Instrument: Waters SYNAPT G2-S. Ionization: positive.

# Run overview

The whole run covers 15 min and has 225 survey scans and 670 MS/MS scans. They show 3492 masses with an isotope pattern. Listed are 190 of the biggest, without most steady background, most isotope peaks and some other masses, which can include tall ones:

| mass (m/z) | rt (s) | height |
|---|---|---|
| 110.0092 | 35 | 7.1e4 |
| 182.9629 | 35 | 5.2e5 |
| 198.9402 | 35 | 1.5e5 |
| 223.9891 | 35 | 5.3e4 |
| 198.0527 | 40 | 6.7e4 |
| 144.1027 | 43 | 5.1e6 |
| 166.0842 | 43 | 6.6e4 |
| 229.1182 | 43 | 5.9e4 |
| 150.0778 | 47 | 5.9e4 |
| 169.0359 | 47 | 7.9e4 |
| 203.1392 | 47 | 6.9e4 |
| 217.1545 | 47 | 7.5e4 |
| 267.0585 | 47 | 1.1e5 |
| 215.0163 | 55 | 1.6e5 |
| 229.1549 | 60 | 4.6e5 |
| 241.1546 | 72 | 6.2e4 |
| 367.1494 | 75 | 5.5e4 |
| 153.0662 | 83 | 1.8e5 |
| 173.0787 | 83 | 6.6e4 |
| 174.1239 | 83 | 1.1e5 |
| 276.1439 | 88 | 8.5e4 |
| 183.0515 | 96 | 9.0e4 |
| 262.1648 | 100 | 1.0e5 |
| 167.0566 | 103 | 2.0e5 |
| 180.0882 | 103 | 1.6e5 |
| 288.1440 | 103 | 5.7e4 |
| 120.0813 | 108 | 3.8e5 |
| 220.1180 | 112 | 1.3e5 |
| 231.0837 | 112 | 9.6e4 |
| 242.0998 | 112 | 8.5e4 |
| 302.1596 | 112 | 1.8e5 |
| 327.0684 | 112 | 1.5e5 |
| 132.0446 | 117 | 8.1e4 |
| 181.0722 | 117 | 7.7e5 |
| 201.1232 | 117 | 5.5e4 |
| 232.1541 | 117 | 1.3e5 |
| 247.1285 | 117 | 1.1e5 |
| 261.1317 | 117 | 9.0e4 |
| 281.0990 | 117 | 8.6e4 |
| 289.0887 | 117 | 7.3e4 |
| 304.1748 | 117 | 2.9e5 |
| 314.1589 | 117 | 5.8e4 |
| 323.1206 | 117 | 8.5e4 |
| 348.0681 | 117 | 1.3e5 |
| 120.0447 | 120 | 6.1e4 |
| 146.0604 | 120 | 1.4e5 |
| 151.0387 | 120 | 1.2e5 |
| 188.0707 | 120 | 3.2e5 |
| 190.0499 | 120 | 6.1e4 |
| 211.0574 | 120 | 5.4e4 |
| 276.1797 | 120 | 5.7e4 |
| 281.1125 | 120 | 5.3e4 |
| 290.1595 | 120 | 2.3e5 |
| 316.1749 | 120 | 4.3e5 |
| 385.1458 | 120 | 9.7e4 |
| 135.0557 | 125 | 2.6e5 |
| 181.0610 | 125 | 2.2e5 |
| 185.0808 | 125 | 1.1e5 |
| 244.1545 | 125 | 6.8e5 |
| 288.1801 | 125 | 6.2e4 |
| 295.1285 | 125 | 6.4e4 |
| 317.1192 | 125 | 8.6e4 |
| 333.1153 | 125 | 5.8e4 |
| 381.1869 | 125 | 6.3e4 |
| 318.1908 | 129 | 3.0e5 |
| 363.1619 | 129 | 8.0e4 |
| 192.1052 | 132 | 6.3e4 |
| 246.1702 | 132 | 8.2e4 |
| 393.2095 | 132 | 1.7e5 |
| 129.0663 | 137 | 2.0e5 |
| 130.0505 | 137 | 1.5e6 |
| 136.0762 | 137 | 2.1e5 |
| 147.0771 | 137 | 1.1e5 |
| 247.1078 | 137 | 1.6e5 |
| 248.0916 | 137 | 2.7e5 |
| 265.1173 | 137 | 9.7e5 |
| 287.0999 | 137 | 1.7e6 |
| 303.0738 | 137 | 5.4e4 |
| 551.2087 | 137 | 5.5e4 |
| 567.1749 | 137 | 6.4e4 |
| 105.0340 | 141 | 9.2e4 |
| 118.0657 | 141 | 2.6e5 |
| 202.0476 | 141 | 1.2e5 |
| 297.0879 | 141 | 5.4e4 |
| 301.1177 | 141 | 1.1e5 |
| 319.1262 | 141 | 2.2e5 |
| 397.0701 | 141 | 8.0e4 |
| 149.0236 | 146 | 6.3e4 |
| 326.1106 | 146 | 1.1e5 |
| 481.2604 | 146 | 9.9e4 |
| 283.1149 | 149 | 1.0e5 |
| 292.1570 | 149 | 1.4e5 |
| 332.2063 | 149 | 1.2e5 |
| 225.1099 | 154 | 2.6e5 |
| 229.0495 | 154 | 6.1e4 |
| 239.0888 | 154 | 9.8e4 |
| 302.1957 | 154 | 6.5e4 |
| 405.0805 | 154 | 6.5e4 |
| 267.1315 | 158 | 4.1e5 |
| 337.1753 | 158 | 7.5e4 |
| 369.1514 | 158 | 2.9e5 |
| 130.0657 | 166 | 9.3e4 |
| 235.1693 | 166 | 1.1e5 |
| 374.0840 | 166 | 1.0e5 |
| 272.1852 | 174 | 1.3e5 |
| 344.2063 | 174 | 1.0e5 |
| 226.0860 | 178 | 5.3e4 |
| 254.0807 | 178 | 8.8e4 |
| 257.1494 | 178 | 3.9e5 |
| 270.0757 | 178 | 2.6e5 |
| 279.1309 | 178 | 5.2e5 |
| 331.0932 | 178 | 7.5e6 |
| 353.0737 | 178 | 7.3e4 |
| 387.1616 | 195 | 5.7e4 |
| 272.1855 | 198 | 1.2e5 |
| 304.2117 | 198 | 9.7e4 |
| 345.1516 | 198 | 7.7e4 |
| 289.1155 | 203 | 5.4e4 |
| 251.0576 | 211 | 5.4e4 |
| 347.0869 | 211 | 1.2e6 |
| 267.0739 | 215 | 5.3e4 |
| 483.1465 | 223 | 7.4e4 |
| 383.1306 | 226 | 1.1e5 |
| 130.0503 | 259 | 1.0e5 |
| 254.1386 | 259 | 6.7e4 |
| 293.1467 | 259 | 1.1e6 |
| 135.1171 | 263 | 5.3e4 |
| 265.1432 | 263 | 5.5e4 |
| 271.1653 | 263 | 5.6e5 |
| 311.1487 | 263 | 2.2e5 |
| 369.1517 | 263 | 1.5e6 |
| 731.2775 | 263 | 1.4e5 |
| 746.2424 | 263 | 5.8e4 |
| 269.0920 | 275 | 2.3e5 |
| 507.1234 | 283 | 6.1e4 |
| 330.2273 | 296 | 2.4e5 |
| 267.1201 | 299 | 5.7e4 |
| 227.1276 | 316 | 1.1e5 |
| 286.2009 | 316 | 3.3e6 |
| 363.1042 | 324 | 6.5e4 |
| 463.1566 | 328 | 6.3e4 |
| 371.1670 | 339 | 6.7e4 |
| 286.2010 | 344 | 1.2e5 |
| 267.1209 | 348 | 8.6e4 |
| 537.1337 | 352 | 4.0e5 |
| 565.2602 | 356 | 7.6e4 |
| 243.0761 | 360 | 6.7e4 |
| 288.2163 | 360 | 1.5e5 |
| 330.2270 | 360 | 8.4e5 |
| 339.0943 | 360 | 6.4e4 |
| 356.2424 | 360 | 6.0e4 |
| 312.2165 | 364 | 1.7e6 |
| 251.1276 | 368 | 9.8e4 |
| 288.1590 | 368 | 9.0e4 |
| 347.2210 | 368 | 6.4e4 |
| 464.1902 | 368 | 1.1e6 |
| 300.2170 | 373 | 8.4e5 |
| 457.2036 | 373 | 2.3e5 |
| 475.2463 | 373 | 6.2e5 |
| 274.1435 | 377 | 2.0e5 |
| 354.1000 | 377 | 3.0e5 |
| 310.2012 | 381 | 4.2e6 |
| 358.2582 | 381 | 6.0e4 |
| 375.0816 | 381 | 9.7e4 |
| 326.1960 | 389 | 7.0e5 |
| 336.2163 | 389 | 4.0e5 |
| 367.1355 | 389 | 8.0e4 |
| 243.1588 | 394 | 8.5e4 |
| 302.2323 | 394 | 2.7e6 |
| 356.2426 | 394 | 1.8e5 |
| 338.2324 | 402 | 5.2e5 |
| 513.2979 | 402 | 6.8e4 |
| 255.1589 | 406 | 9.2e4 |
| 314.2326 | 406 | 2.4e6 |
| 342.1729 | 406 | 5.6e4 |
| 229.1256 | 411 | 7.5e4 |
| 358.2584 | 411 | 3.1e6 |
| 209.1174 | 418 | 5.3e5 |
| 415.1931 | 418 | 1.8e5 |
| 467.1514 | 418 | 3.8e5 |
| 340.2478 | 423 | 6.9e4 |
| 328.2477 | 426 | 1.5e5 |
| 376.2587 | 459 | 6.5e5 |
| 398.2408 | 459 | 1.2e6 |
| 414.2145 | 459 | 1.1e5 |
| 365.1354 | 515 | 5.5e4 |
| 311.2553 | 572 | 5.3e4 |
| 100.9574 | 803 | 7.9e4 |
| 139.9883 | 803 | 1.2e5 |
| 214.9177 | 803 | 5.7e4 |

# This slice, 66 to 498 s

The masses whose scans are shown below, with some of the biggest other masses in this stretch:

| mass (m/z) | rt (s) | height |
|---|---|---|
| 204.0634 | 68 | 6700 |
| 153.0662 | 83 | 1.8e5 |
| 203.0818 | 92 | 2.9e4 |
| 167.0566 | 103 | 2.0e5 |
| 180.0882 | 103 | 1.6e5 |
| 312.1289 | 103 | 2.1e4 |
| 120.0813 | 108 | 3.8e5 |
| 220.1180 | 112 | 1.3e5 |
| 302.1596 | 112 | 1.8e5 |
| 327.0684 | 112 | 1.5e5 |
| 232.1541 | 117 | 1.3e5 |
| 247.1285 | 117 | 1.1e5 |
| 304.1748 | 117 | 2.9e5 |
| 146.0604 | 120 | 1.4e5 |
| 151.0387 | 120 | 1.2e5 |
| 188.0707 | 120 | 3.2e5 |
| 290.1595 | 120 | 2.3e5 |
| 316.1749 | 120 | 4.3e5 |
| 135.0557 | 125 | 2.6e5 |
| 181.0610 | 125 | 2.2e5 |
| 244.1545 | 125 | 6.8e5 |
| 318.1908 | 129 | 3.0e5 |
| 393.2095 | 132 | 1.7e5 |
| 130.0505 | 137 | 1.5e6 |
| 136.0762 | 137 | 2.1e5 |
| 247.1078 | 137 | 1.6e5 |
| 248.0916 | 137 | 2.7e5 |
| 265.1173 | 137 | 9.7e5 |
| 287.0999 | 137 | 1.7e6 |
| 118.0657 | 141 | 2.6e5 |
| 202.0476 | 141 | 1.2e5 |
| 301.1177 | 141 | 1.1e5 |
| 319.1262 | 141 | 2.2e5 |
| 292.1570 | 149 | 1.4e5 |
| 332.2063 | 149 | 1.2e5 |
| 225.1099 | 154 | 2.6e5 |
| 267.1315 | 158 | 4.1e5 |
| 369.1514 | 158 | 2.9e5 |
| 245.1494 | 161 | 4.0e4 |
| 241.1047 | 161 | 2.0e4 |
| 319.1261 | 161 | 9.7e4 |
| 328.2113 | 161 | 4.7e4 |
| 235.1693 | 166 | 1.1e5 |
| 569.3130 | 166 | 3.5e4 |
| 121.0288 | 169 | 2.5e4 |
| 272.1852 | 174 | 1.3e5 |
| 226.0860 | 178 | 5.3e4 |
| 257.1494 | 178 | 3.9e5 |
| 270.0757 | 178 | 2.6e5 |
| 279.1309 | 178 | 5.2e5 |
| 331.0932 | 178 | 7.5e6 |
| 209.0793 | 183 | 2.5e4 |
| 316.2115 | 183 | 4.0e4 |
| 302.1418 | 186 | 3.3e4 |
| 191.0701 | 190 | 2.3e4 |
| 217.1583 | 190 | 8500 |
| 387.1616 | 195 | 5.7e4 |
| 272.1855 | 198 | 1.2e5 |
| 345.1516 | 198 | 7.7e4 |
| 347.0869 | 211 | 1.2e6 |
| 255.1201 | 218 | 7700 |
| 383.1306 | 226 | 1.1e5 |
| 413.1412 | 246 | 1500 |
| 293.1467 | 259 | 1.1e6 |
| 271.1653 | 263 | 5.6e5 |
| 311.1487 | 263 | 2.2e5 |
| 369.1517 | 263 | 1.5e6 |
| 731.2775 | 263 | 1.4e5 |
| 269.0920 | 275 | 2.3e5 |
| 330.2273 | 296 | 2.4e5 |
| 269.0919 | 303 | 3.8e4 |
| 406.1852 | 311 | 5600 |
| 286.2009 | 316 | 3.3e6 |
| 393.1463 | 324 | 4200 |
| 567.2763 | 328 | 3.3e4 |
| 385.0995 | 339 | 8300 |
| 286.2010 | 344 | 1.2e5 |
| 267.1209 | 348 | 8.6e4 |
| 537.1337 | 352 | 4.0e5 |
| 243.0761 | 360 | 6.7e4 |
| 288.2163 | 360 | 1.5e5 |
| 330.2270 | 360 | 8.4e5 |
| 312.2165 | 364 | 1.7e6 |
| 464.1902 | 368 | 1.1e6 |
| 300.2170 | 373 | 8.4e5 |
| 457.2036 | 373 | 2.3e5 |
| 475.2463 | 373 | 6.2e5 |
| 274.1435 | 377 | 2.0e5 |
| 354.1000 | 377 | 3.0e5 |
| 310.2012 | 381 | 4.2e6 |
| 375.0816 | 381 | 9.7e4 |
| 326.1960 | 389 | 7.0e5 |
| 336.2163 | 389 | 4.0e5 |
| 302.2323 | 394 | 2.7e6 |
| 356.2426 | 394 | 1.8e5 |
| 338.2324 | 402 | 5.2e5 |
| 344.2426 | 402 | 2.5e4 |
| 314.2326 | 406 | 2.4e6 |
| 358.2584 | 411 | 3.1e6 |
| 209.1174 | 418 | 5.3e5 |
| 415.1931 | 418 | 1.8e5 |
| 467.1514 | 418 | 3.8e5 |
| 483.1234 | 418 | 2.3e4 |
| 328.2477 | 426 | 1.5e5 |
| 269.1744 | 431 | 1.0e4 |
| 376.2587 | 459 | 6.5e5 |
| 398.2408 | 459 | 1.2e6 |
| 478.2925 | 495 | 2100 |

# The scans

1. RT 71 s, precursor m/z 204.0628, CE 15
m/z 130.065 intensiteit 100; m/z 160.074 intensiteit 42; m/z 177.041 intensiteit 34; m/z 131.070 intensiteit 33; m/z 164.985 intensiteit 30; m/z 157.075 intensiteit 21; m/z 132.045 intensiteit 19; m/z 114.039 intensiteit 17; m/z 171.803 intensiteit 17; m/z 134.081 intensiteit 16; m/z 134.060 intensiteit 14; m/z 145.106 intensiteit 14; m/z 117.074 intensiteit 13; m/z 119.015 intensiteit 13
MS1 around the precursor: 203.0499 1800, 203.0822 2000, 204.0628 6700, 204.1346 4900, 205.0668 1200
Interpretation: Ion formula C9H11NNaO3+; adduct and structure open. Another ion of the same compound would help confirm this.
Peak formulas, by exact mass: 160.074 C8H11NNaO+ loss of CO2; 134.060 C8H8NO+ loss of CH3NaO2; 132.045 C8H6NO+; 130.065 C9H8N+

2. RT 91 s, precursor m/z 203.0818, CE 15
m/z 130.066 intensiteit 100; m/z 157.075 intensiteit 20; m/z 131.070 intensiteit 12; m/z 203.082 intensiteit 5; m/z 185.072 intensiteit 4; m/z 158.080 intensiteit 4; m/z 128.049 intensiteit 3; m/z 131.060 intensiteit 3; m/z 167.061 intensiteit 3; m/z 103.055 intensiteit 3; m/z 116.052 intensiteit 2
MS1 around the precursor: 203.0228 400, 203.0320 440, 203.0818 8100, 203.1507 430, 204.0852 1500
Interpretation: C11H11N2O2+; most likely C11H10N2O2 as [M+H]+. No structure assigned.
Chance of each structure for C11H10N2O2 [M+H]+: Imino-tryptophan, N=C(Cc1c[nH]c2ccccc12)C(=O)O (9%); 2-(1H-1,4-benzodiazepin-3-yl)acetic acid, O=C(O)CC1=CNc2ccccc2C=N1 (3%); not listed (88%)
Peak formulas, by exact mass: 203.082 precursor; 185.072 C11H9N2O+ loss of H2O; 157.075 C10H9N2+ loss of CH2O2; 130.066 C9H8N+ loss of C2H3NO2

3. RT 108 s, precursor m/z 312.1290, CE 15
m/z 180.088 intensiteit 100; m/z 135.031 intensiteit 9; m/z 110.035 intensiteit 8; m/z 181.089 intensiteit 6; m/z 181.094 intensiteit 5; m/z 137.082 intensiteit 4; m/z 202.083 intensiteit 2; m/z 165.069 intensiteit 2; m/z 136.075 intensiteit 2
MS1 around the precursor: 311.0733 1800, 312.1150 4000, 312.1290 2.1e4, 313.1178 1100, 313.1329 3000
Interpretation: N2,N2-Dimethylguanosine, C12H17N5O5, [M+H]+, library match (level 2). SMILES C(O)C1OC(n2cnc3c(=O)nc(N(C)C)[nH]c32)C(O)C1O No standard was run, so an isomer is possible. (Nucleosides, nucleotides, and analogues > Purine nucleosides).
Peak formulas, by exact mass: 180.088 C7H10N5O+ (piece *n1cnc2c(=O)nc(N(C)C)[nH]c21); 135.031 C5H3N4O+ loss of C7H15NO4; 110.035 C4H4N3O+

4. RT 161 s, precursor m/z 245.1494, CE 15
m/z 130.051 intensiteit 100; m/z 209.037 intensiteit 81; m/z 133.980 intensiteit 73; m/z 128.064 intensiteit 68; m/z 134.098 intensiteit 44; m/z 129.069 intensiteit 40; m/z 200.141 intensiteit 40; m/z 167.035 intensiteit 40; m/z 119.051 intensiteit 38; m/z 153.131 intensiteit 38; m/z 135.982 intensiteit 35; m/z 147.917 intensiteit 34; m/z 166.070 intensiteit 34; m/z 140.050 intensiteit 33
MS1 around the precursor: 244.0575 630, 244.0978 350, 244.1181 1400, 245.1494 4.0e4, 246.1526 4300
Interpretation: Tentative composition C11H21N2O4+. Another ion of the same compound would help confirm this. Much of the strong signal is not assigned to this ion.

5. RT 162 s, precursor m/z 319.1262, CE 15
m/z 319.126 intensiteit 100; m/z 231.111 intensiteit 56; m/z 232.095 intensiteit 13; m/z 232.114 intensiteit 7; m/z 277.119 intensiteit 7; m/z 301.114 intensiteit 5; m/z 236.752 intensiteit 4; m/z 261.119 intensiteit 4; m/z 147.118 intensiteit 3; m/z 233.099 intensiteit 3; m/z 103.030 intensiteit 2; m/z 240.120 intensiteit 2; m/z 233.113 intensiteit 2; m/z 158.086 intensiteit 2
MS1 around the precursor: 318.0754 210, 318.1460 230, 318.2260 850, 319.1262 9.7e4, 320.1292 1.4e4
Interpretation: C14H20N2NaO5+; most likely C14H20N2O5 as [M+Na]+. No structure assigned. Class: Carboxylic acids and derivatives. This scan alone may not settle the call.
Peak formulas, by exact mass: 319.126 precursor; 301.114 C14H18N2NaO4+ loss of H2O; 277.119 C14H17N2O4+; 261.119 C12H18N2NaO3+ loss of C2H2O2; 232.095 C11H15NNaO3+ loss of C3H5NO2; 231.111 C11H16N2NaO2+ loss of C3H4O3; 147.118 C11H15+ loss of C3H5N2NaO5

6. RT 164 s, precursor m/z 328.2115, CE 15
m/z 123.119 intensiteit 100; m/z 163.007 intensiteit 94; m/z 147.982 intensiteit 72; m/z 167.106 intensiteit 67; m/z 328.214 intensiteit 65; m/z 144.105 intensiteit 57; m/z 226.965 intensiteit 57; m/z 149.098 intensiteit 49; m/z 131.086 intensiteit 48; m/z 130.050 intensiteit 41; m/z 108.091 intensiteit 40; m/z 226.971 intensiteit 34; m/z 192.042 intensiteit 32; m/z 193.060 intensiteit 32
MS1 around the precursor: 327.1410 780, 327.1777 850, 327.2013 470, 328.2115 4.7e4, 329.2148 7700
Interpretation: Fragments with one fitting formula: 131.086 C10H11+, 130.050 C5H8NO3+.

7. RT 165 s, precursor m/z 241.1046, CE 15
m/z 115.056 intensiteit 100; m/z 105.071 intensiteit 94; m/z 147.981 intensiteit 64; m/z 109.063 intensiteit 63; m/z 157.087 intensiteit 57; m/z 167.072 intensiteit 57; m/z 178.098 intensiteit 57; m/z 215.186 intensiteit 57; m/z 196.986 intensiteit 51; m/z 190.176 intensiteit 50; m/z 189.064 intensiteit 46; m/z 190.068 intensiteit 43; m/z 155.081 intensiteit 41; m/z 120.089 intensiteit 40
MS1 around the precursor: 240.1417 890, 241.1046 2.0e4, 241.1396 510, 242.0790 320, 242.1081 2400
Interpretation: Losses from the precursor: C5H8O4 to 109.063. Fragments with one fitting formula: 105.071 C8H9+.

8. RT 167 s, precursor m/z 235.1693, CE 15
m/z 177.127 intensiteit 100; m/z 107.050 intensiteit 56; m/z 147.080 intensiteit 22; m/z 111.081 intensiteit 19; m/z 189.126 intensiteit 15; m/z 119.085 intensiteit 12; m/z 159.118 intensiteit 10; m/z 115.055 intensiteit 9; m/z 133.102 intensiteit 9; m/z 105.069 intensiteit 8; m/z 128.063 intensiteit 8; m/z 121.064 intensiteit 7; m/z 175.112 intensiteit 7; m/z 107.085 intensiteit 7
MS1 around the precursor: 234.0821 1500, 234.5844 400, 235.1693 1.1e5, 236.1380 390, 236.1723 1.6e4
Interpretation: Ion formula C15H23O2+; adduct and structure open.
Peak formulas, by exact mass: 189.126 C13H17O+ loss of C2H6O; 177.127 C12H17O+ loss of C3H6O; 175.112 C12H15O+ loss of C3H8O; 159.118 C12H15+ loss of C3H8O2; 147.080 C10H11O+ loss of C5H12O; 133.102 C10H13+ loss of C5H10O2; 121.064 C8H9O+ loss of C7H14O; 119.085 C9H11+ loss of C6H12O2; 115.055 C9H7+; 111.081 C7H11O+ loss of C8H12O; 107.085 C8H11+ loss of C7H12O2; 107.050 C7H7O+ loss of C8H16O; 105.069 C8H9+ loss of C7H14O2

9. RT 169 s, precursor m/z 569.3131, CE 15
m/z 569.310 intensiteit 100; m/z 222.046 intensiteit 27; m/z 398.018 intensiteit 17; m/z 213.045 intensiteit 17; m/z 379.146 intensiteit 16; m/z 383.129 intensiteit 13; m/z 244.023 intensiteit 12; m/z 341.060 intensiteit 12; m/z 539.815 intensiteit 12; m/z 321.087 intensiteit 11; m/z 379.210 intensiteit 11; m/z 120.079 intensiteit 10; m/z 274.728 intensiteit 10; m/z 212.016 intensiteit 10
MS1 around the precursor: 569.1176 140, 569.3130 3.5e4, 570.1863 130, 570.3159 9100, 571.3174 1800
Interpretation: Tentative composition C24H50NaO13+. Another ion of the same compound would help confirm this.

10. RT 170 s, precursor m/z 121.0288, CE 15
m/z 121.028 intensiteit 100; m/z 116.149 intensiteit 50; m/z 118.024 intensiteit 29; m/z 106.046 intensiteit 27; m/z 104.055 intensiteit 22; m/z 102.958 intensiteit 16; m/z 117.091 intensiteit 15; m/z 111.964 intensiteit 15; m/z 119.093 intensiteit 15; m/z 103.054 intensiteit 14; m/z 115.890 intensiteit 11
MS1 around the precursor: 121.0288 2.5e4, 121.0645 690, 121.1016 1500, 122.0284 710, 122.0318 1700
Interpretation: Tentative composition C7H5O2+. Possibly formed in the source. Much of the strong signal is not assigned to this ion.

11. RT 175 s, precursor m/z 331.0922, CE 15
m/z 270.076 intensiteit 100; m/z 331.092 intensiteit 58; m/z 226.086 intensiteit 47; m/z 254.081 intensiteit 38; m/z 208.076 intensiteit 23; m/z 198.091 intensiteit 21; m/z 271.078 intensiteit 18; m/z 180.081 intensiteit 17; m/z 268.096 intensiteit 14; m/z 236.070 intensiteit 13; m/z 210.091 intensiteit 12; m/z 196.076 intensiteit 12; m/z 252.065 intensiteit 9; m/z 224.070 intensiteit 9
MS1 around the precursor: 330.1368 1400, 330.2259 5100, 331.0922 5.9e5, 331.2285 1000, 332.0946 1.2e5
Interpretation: C16H15N2O6+; most likely C16H14N2O6 as [M+H]+. No structure assigned.
Chance of each structure for C16H14N2O6 [M+H]+: COC(=O)c1c(C)nc(C)c(C(=O)O)c1-c1ccccc1[N+](=O)[O-] (49%); COC(=O)c1c(C)nc(C)c(C(=O)O)c1-c1cccc([N+](=O)[O-])c1 (5%); not listed (46%)
Peak formulas, by exact mass: 331.092 precursor; 270.076 C15H12NO4+ loss of CH3NO2; 254.081 C15H12NO3+ loss of CH3NO3; 252.065 C15H10NO3+ loss of CH5NO3; 236.070 C15H10NO2+ loss of CH5NO4; 226.086 C14H12NO2+ loss of C2H3NO4; 224.070 C14H10NO2+ loss of C2H5NO4; 210.091 C14H12NO+ loss of C2H3NO5; 208.076 C14H10NO+ loss of C2H5NO5; 198.091 C13H12NO+ loss of C3H3NO5; 196.076 C13H10NO+ loss of C3H5NO5; 180.081 C13H10N+ loss of C3H5NO6

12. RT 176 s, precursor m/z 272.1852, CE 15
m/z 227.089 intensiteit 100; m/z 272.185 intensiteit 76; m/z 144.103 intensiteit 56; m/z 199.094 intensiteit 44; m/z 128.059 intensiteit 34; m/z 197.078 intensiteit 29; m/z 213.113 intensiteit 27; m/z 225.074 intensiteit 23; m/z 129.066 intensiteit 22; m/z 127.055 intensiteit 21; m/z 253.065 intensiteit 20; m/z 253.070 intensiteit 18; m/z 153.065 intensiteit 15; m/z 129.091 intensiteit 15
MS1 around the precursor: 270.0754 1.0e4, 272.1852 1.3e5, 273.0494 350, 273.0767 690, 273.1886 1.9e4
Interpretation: Losses from the precursor: C3H9N to 213.113.

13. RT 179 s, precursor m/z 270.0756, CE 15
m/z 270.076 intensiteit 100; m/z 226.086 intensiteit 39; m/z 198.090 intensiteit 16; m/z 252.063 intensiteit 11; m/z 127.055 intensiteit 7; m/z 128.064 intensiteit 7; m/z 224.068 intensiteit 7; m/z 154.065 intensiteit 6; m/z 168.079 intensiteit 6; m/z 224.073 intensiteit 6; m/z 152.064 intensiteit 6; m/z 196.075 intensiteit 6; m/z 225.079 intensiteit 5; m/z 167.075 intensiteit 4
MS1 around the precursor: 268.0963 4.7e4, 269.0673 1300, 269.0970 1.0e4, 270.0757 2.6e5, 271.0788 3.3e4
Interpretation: Elutes with scan 11, which has this ion among its fragments, so it may be a piece broken off in the ion source. From this scan alone: C15H12NO4+; most likely C15H11NO4 as [M+H]+. No structure assigned.
Chance of each structure for C15H11NO4 [M+H]+: 2,4-dimethyl-5-oxochromeno[3,4-c]pyridine-1-carboxylic acid, Cc1nc(C)c2c(=O)oc3ccccc3c2c1C(=O)O (21%); not listed (79%)
Peak formulas, by exact mass: 270.076 precursor; 226.086 C14H12NO2+ loss of CO2; 198.090 C13H12NO+ loss of C2O3; 196.075 C13H10NO+ loss of C2H2O3; 154.065 C11H8N+ loss of C4H4O4; 127.055 C10H7+ loss of C5H5NO4

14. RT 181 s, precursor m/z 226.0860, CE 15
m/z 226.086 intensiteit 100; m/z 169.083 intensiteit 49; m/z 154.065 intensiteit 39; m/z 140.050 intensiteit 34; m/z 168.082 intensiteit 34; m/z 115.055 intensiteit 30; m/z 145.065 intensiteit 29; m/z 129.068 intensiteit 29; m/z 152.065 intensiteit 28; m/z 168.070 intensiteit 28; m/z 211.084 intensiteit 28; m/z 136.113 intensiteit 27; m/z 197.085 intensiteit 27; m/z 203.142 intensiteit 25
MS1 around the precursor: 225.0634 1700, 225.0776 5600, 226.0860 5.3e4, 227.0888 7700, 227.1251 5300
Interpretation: Elutes with scan 11, which has this ion among its fragments, so it may be a piece broken off in the ion source. Going by this scan only: Fragments with one fitting formula: 115.055 C9H7+.

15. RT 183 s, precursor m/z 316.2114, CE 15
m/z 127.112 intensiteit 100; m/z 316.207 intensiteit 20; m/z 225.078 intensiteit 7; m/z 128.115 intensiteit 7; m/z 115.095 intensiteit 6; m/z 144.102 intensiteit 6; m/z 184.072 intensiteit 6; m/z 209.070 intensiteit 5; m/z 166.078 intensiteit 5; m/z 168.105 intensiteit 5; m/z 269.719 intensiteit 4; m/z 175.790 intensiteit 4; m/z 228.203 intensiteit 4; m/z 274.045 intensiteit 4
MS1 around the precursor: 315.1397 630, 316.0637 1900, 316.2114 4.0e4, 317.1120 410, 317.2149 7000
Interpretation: Tentative composition C16H30NO5+.
Peak formulas, by exact mass: 144.102 C7H14NO2+ loss of C9H16O3; 127.112 C8H15O+ loss of C8H15NO4

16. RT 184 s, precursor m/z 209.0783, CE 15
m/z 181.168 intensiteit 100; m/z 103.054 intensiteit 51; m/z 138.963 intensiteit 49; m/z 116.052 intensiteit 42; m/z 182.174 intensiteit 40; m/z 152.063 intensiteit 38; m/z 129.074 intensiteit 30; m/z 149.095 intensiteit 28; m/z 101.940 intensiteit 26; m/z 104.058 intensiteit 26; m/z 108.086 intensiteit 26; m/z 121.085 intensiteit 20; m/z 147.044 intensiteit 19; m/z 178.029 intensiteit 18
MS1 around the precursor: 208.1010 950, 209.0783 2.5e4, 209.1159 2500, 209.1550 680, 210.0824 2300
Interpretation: Fragments with one fitting formula: 121.085 C5H13O3+.

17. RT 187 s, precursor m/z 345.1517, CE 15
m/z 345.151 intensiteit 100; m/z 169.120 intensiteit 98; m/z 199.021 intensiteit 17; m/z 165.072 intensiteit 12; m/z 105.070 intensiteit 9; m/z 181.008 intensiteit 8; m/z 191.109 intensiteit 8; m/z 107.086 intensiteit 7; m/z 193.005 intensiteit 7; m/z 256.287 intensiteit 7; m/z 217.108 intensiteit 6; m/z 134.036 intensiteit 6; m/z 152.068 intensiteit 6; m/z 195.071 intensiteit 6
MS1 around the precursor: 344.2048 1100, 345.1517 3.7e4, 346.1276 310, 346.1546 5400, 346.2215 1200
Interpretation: Tentative composition C14H26NaO8+. This scan alone may not settle the call.
Peak formulas, by exact mass: 345.151 precursor; 217.108 C10H17O5+ loss of C4H9NaO3; 199.021 C6H8NaO6+ loss of C8H18O2; 169.120 C8H18NaO2+ loss of C6H8O6; 107.086 C8H11+; 105.070 C8H9+

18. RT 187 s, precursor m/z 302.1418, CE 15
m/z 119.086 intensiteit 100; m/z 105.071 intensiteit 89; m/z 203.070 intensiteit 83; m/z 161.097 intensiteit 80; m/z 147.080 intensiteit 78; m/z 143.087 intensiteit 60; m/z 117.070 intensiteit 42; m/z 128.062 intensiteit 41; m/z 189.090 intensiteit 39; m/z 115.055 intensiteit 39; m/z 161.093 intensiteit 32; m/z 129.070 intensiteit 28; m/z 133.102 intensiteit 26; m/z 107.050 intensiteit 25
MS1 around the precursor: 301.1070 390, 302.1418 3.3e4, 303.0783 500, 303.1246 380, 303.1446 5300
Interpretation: Candidate ion formulas, none certain: C14H24NO4S+, score 0.67. The first would be C14H23NO4S as [M+H]+. If C14H24NO4S+: peaks explained: 189.090 C12H13O2+, 161.097 C11H13O+, 147.080 C10H11O+, 143.087 C11H11+, 133.102 C10H13+, 129.070 C10H9+, 119.086 C9H11+, 117.070 C9H9+, 115.055 C9H7+, 107.050 C7H7O+, 105.071 C8H9+.

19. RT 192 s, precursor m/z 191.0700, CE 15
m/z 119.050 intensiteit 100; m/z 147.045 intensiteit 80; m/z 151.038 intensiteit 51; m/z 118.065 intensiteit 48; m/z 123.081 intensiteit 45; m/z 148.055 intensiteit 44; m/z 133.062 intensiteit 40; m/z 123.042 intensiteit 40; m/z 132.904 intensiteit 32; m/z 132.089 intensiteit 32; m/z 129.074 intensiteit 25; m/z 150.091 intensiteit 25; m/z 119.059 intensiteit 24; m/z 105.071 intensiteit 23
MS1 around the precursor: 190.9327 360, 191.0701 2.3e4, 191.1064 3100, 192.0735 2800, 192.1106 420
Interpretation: Tentative composition C11H11O3+. Much of the strong signal is not assigned to this ion.

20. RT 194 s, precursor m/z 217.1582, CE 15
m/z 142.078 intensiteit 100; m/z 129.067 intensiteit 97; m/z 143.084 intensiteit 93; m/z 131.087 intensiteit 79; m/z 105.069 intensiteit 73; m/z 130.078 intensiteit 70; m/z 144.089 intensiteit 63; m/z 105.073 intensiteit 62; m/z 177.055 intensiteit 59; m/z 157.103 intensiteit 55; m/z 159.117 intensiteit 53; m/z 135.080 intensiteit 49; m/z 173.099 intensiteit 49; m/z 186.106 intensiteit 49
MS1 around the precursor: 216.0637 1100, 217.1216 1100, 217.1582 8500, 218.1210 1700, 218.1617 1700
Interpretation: Ion formula C15H21O+; adduct and structure open. Much of the strong signal is not assigned to this ion.

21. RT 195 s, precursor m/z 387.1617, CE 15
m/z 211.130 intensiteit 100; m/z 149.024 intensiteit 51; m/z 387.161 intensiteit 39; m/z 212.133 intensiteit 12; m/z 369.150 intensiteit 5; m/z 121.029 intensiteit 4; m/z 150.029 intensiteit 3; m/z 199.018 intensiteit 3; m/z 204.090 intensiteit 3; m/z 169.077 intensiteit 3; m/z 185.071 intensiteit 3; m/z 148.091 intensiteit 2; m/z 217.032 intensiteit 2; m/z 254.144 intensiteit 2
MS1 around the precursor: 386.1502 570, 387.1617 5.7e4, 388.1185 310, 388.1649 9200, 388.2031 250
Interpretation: C16H28NaO9+; most likely C16H28O9 as [M+Na]+. No structure assigned. This scan alone may not settle the call.
Peak formulas, by exact mass: 387.161 precursor; 369.150 C16H26NaO8+ loss of H2O; 211.130 C10H20NaO3+ loss of C6H8O6; 149.024 C8H5O3+; 121.029 C7H5O2+

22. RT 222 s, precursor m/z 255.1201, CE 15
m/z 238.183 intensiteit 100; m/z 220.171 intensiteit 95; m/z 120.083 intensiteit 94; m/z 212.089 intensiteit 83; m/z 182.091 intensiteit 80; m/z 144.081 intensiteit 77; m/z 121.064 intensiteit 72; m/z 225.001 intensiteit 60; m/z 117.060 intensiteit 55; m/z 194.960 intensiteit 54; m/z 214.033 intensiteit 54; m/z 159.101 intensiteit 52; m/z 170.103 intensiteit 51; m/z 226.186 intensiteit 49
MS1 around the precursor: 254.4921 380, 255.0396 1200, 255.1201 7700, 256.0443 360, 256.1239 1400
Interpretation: Fragments with one fitting formula: 144.081 C10H10N+.

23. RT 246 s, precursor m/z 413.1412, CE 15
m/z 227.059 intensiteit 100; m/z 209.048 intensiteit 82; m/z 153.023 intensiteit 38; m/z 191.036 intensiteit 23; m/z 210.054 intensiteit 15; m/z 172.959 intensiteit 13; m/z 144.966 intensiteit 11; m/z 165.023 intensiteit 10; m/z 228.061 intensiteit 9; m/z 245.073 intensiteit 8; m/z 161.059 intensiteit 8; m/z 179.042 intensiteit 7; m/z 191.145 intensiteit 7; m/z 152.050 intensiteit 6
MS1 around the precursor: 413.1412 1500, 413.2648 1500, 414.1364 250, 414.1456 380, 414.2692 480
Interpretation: Tentative composition C19H25O10+. Another ion of the same compound would help confirm this. Much of the strong signal is not assigned to this ion. The spectrum may be mixed.

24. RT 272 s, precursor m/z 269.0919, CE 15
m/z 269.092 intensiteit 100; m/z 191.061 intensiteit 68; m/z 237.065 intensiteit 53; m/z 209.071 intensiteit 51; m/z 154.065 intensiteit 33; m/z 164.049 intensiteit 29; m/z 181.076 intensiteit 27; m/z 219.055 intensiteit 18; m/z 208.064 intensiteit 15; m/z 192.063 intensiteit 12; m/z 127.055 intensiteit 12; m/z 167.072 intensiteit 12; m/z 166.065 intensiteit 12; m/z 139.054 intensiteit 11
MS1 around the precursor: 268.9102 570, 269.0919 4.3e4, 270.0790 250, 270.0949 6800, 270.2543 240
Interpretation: C15H13N2O3+; most likely C15H12N2O3 as [M+H]+. No structure assigned.
Peak formulas, by exact mass: 269.092 precursor; 237.065 C14H9N2O2+ loss of CH4O; 209.071 C13H9N2O+ loss of C2H4O2; 191.061 C13H7N2+ loss of C2H6O3; 181.076 C12H9N2+ loss of C3H4O3; 166.065 C12H8N+ loss of C3H5NO3; 154.065 C11H8N+ loss of C4H5NO3; 139.054 C11H7+ loss of C4H6N2O3; 127.055 C10H7+ loss of C5H6N2O3

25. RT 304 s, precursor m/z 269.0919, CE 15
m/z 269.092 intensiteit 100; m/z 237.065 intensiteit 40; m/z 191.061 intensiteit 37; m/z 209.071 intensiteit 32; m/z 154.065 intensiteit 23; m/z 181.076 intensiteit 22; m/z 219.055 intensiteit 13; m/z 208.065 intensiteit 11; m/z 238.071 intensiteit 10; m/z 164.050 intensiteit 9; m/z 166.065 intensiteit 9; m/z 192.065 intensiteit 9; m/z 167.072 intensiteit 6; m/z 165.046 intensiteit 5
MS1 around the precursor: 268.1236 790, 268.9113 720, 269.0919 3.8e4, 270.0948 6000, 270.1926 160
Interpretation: C15H13N2O3+; most likely C15H12N2O3 as [M+H]+. No structure assigned.
Peak formulas, by exact mass: 269.092 precursor; 237.065 C14H9N2O2+ loss of CH4O; 209.071 C13H9N2O+ loss of C2H4O2; 191.061 C13H7N2+ loss of C2H6O3; 181.076 C12H9N2+ loss of C3H4O3; 166.065 C12H8N+ loss of C3H5NO3; 154.065 C11H8N+ loss of C4H5NO3

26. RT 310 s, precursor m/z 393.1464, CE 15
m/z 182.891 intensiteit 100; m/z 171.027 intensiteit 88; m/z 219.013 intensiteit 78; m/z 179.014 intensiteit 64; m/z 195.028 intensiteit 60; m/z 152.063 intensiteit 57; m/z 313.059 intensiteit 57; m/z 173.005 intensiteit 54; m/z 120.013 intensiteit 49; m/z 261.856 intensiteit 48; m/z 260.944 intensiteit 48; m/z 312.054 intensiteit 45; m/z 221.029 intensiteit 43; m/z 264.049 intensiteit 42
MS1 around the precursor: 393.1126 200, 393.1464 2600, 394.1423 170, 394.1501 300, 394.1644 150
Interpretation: No confident match or formula.

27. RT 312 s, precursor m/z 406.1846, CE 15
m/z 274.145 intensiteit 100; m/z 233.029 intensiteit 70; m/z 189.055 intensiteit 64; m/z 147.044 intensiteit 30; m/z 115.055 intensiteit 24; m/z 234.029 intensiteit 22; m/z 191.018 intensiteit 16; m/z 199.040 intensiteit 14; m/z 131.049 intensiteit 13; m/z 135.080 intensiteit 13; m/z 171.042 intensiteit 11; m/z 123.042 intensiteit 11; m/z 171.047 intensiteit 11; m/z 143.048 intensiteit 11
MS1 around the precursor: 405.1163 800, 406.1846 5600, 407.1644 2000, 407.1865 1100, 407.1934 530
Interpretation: Tentative composition C21H28NO7+.
Peak formulas, by exact mass: 274.145 C16H20NO3+ loss of C5H8O4; 199.040 C12H7O3+; 191.018 C6H7O7+; 189.055 C11H9O3+; 147.044 C9H7O2+; 143.048 C10H7O+; 135.080 C9H11O+; 131.049 C9H7O+; 115.055 C9H7+

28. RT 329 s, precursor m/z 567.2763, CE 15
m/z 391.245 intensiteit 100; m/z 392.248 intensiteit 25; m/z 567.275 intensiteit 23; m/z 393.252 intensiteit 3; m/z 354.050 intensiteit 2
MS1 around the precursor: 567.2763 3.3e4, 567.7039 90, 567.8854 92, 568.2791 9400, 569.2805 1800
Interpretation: C27H44NaO11+; most likely C27H44O11 as [M+Na]+. No structure assigned.
Peak formulas, by exact mass: 567.275 precursor; 391.245 C21H36NaO5+ loss of C6H8O6

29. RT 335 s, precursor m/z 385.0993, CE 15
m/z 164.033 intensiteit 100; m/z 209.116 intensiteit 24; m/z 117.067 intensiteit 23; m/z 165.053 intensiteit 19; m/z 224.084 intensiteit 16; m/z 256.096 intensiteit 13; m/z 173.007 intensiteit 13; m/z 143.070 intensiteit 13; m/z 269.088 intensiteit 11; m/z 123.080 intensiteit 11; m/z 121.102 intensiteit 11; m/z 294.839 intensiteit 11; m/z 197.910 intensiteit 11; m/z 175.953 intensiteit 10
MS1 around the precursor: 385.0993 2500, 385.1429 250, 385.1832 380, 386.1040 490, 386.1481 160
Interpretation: Candidate ion formulas, none certain: C14H17N4O9+, score 0.40; C17H18N2NaO7+, score 0.10. Fragments with one fitting formula: 121.102 C9H13+.

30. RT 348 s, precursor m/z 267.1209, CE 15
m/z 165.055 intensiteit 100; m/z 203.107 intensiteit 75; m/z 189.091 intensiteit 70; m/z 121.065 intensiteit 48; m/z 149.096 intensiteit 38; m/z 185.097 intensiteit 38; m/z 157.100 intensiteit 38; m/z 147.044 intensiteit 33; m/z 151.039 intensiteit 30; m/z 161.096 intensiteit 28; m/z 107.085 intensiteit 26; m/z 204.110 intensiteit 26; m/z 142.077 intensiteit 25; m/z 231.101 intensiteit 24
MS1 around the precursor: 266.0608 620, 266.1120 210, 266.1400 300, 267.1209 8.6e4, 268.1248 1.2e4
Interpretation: Ion formula C14H19O5+; adduct and structure open.
Peak formulas, by exact mass: 231.101 C14H15O3+ loss of 2 H2O; 203.107 C13H15O2+ loss of CH2O2 + H2O; 189.091 C12H13O2+ loss of C2H6O3; 185.097 C13H13O+; 165.055 C9H9O3+ loss of C5H10O2; 161.096 C11H13O+ loss of C3H6O4; 157.100 C12H13+ loss of C2H6O5; 151.039 C8H7O3+ loss of C6H12O2; 149.096 C10H13O+ loss of C4H6O4; 147.044 C9H7O2+ loss of C5H12O3; 121.065 C8H9O+ loss of C6H10O4; 107.085 C8H11+ loss of C6H8O5

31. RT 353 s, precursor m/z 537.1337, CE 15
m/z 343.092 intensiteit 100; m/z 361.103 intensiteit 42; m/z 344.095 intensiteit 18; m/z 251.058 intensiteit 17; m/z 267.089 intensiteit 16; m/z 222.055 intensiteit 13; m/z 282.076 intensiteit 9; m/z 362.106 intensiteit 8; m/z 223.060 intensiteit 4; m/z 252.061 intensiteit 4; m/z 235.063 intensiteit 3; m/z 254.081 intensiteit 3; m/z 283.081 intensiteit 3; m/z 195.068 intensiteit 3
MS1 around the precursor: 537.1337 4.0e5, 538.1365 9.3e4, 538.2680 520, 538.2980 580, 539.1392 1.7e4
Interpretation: C23H25N2O13+; most likely C23H24N2O13 as [M+H]+. No structure assigned. Class: Organooxygen compounds.
Chance of each structure for C23H24N2O13 [M+H]+: COC(=O)c1c(C)nc(COC2OC(C(=O)O)C(O)C(O)C2O)c(C(=O)OC)c1-c1ccccc1[N+](=O)[O-] (in silico) (11%); not listed (89%)
Peak formulas, by exact mass: 361.103 C17H17N2O7+ loss of C6H8O6; 343.092 C17H15N2O6+ loss of C6H10O7; 282.076 C16H12NO4+; 222.055 C14H8NO2+

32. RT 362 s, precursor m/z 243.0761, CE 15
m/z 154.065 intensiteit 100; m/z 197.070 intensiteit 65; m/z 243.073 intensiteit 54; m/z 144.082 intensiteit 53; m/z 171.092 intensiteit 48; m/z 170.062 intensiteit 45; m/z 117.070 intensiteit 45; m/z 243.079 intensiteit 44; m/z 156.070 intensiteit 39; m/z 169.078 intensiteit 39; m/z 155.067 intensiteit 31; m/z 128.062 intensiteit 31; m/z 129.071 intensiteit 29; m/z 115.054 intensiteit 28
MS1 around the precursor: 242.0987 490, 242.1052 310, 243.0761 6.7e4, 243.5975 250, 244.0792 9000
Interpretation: Tentative composition C13H11N2O3+.
Peak formulas, by exact mass: 243.079 precursor; 197.070 C12H9N2O+ loss of CH2O2; 171.092 C11H11N2+ loss of C2O3; 169.078 C11H9N2+ loss of C2H2O3; 154.065 C11H8N+ loss of C2H3NO3; 144.082 C10H10N+ loss of C3HNO3; 129.071 C10H9+ loss of C3H2N2O3; 117.070 C9H9+ loss of C4H2N2O3; 115.054 C9H7+ loss of C4H4N2O3

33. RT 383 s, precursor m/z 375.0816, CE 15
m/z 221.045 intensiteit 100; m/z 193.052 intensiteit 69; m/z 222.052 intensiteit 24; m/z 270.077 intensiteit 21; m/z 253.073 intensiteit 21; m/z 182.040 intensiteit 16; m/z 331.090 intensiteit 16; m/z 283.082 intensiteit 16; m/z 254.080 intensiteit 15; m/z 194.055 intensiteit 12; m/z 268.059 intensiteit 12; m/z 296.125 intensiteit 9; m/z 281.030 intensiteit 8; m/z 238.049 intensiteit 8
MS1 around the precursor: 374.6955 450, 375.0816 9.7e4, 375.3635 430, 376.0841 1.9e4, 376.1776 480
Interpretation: Reads as metal adduct ion.

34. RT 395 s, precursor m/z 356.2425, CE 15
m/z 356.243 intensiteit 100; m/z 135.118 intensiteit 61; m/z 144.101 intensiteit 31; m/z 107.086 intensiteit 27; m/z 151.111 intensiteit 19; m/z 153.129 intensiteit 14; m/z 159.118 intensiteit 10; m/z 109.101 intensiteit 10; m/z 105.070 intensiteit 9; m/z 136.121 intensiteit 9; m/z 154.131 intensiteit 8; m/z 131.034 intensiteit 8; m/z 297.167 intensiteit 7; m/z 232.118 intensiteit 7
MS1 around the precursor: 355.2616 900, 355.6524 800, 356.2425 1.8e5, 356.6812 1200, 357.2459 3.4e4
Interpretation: Ion formula C19H34NO5+; adduct and structure open. Another ion of the same compound would help confirm this.
Peak formulas, by exact mass: 356.243 precursor; 232.118 C10H18NO5+ loss of C9H16; 159.118 C12H15+; 153.129 C10H17O+; 151.111 C10H15O+; 144.101 C7H14NO2+; 135.118 C10H15+; 131.034 C5H7O4+; 109.101 C8H13+; 107.086 C8H11+; 105.070 C8H9+

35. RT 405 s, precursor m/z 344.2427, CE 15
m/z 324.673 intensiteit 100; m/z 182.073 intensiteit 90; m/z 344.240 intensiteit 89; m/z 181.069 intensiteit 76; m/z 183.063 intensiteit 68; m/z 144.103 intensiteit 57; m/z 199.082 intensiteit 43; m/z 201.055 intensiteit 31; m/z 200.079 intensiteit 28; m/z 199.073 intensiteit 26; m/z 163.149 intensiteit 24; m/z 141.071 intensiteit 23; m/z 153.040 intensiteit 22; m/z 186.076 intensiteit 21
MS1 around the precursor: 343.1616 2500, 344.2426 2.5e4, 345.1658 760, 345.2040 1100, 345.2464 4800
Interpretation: Fragments with one fitting formula: 163.149 C12H19+.

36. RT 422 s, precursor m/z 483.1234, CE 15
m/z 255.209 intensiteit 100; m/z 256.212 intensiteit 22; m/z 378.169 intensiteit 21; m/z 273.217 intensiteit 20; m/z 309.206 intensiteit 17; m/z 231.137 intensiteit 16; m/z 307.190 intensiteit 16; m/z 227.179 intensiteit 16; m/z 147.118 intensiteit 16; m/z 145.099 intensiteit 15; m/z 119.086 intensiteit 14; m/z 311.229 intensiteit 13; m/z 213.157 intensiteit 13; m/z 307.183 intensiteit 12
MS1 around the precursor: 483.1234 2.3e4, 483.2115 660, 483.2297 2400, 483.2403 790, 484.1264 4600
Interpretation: Fragments with one fitting formula: 147.118 C11H15+, 119.086 C9H11+.

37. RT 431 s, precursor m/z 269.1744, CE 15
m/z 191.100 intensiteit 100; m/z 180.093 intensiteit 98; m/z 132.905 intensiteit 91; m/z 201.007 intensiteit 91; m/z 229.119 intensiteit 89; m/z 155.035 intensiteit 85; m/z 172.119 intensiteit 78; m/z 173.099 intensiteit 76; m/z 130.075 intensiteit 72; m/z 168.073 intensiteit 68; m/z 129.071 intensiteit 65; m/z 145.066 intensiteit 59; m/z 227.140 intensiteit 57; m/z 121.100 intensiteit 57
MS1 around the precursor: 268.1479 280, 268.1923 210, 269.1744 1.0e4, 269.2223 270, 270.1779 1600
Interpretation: Tentative composition C15H25O4+. Much of the strong signal is not assigned to this ion.

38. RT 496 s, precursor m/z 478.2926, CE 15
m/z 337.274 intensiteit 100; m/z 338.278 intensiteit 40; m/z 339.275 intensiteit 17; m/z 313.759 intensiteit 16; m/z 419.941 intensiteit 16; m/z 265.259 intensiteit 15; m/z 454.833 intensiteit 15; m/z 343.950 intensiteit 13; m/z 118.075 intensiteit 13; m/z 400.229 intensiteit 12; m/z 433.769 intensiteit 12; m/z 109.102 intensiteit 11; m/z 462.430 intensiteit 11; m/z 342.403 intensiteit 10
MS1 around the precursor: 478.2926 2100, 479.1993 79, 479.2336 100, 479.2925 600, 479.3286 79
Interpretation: Lipid: LPE 18:2 (C23H44NO7P, [M+H]+). The chain is known only by its carbons and double bonds.
Peak formulas, by exact mass: 400.229 C20H35NO5P+; 337.274 C21H37O3+ loss of C2H8NO4P; 109.102 C8H13+

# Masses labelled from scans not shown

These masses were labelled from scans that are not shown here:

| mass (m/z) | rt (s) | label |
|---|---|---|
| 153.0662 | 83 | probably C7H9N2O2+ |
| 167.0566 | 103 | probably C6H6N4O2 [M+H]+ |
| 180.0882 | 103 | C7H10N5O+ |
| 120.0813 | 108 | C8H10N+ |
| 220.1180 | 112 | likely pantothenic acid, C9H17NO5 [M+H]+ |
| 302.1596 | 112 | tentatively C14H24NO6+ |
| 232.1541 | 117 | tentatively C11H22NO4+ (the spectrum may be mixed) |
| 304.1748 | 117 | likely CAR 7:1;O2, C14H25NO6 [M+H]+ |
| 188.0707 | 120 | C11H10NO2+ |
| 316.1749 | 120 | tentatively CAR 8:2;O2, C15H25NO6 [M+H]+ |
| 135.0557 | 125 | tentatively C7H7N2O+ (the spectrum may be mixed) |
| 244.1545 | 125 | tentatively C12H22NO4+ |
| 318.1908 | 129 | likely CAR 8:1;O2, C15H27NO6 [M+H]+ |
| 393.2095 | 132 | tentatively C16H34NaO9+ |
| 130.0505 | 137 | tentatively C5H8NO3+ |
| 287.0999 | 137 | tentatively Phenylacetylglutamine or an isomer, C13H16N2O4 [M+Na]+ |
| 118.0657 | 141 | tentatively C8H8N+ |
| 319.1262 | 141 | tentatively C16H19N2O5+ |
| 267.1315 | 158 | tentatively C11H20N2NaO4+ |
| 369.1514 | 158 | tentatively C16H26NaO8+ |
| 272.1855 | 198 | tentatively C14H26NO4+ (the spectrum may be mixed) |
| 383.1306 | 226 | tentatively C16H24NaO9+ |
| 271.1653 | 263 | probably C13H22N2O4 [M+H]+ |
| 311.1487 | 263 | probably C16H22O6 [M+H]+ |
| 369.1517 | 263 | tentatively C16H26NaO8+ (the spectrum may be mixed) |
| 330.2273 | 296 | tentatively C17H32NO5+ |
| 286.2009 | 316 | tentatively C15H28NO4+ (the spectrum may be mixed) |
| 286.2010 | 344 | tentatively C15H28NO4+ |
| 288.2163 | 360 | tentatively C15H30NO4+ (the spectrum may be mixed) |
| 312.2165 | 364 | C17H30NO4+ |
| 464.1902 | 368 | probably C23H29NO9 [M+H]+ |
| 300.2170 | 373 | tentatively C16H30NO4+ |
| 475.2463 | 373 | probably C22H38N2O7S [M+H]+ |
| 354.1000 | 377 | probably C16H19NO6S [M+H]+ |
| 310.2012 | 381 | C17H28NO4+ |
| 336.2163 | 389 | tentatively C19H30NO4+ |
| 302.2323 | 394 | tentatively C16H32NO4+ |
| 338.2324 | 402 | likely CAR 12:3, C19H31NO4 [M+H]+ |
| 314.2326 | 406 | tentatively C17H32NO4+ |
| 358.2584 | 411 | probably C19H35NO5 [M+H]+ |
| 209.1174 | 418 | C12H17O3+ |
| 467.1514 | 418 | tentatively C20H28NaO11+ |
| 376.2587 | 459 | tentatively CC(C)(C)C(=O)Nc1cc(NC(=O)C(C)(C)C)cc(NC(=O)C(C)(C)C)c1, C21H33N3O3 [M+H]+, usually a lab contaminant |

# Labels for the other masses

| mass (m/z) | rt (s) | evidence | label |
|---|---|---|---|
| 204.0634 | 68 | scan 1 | probably C9H11NNaO3+ |
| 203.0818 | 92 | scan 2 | probably C11H10N2O2 [M+H]+ |
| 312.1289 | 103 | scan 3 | putatively N2,N2-Dimethylguanosine, C12H17N5O5 [M+H]+ |
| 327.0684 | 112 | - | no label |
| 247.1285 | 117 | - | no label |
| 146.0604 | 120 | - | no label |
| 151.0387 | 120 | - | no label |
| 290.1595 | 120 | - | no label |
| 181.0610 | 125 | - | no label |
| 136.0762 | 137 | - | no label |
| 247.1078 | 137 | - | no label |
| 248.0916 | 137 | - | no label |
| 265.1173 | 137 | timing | probably [M+H]+ of the molecule that gives 287.0999 (tentatively Phenylacetylglutamine or an isomer) |
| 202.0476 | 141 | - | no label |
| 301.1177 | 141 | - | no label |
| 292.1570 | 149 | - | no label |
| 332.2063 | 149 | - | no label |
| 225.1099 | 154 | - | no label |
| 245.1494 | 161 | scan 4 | tentatively C11H21N2O4+ (the spectrum may be mixed) |
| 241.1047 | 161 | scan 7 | no label |
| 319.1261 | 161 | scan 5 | probably C14H20N2O5 [M+Na]+ |
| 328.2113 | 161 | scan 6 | no label |
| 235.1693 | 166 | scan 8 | C15H23O2+ |
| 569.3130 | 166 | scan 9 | tentatively C24H50NaO13+ |
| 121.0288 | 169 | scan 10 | tentatively C7H5O2+ (the spectrum may be mixed) |
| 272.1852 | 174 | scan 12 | no label |
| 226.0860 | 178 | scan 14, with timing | probably an in-source fragment of the molecule that gives 331.0932 (C16H14N2O6) |
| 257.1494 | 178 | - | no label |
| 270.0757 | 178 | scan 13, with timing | C15H12NO4+, probably an in-source fragment of the molecule that gives 331.0932 (C16H14N2O6) |
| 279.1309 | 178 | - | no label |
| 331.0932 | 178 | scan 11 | probably C16H14N2O6 [M+H]+ |
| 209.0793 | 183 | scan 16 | no label |
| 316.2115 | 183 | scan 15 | tentatively C16H30NO5+ |
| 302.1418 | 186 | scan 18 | no label |
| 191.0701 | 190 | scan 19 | tentatively C11H11O3+ (the spectrum may be mixed) |
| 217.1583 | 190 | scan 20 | probably C15H21O+ (the spectrum may be mixed) |
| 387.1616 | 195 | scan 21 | probably C16H28O9 [M+Na]+ |
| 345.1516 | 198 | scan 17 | tentatively C14H26NaO8+ |
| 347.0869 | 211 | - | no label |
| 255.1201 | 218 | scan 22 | no label |
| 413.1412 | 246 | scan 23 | tentatively C19H25O10+ (the spectrum may be mixed) |
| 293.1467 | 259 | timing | probably [M+Na]+ of the molecule that gives 271.1653 (C13H22N2O4) |
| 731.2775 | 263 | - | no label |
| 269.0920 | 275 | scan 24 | probably C15H12N2O3 [M+H]+ |
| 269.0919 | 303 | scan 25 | probably C15H12N2O3 [M+H]+ |
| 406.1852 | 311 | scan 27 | tentatively C21H28NO7+ |
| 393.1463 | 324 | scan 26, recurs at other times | no label (perhaps background, or a peak's tail) |
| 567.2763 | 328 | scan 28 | probably C27H44O11 [M+Na]+ |
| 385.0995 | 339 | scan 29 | no label |
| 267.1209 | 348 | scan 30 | C14H19O5+ |
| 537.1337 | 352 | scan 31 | probably C23H24N2O13 [M+H]+ |
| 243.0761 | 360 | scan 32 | tentatively C13H11N2O3+ |
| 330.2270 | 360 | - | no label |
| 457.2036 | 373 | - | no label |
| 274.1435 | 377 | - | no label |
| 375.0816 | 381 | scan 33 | probably a metal adduct ion |
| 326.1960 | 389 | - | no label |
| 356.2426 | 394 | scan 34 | probably C19H34NO5+ |
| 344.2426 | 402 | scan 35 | no label |
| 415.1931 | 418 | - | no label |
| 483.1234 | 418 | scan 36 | no label |
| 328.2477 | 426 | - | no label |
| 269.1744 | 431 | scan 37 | tentatively C15H25O4+ (the spectrum may be mixed) |
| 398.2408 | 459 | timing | probably [M+Na]+ of the molecule that gives 376.2587 (C21H33N3O3), usually a lab contaminant |
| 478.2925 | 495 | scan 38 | LPE 18:2, C23H44NO7P [M+H]+ |

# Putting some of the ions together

- At 137 s, 2 masses probably come from one molecule, tentatively Phenylacetylglutamine or an isomer (C13H16N2O4): 287.0999 [M+Na]+ and 265.1173 [M+H]+.
- At 178 s, 3 masses probably come from one molecule, C16H14N2O6: 331.0932 [M+H]+, 226.0860 fragment and 270.0757 fragment.
- At 263 s, 2 masses probably come from one molecule, C13H22N2O4: 271.1653 [M+H]+ and 293.1467 [M+Na]+.
- At 459 s, 2 masses probably come from one molecule, tentatively CC(C)(C)C(=O)Nc1cc(NC(=O)C(C)(C)C)cc(NC(=O)C(C)(C)C)c1 (C21H33N3O3), usually a lab contaminant: 376.2587 [M+H]+ and 398.2408 [M+Na]+.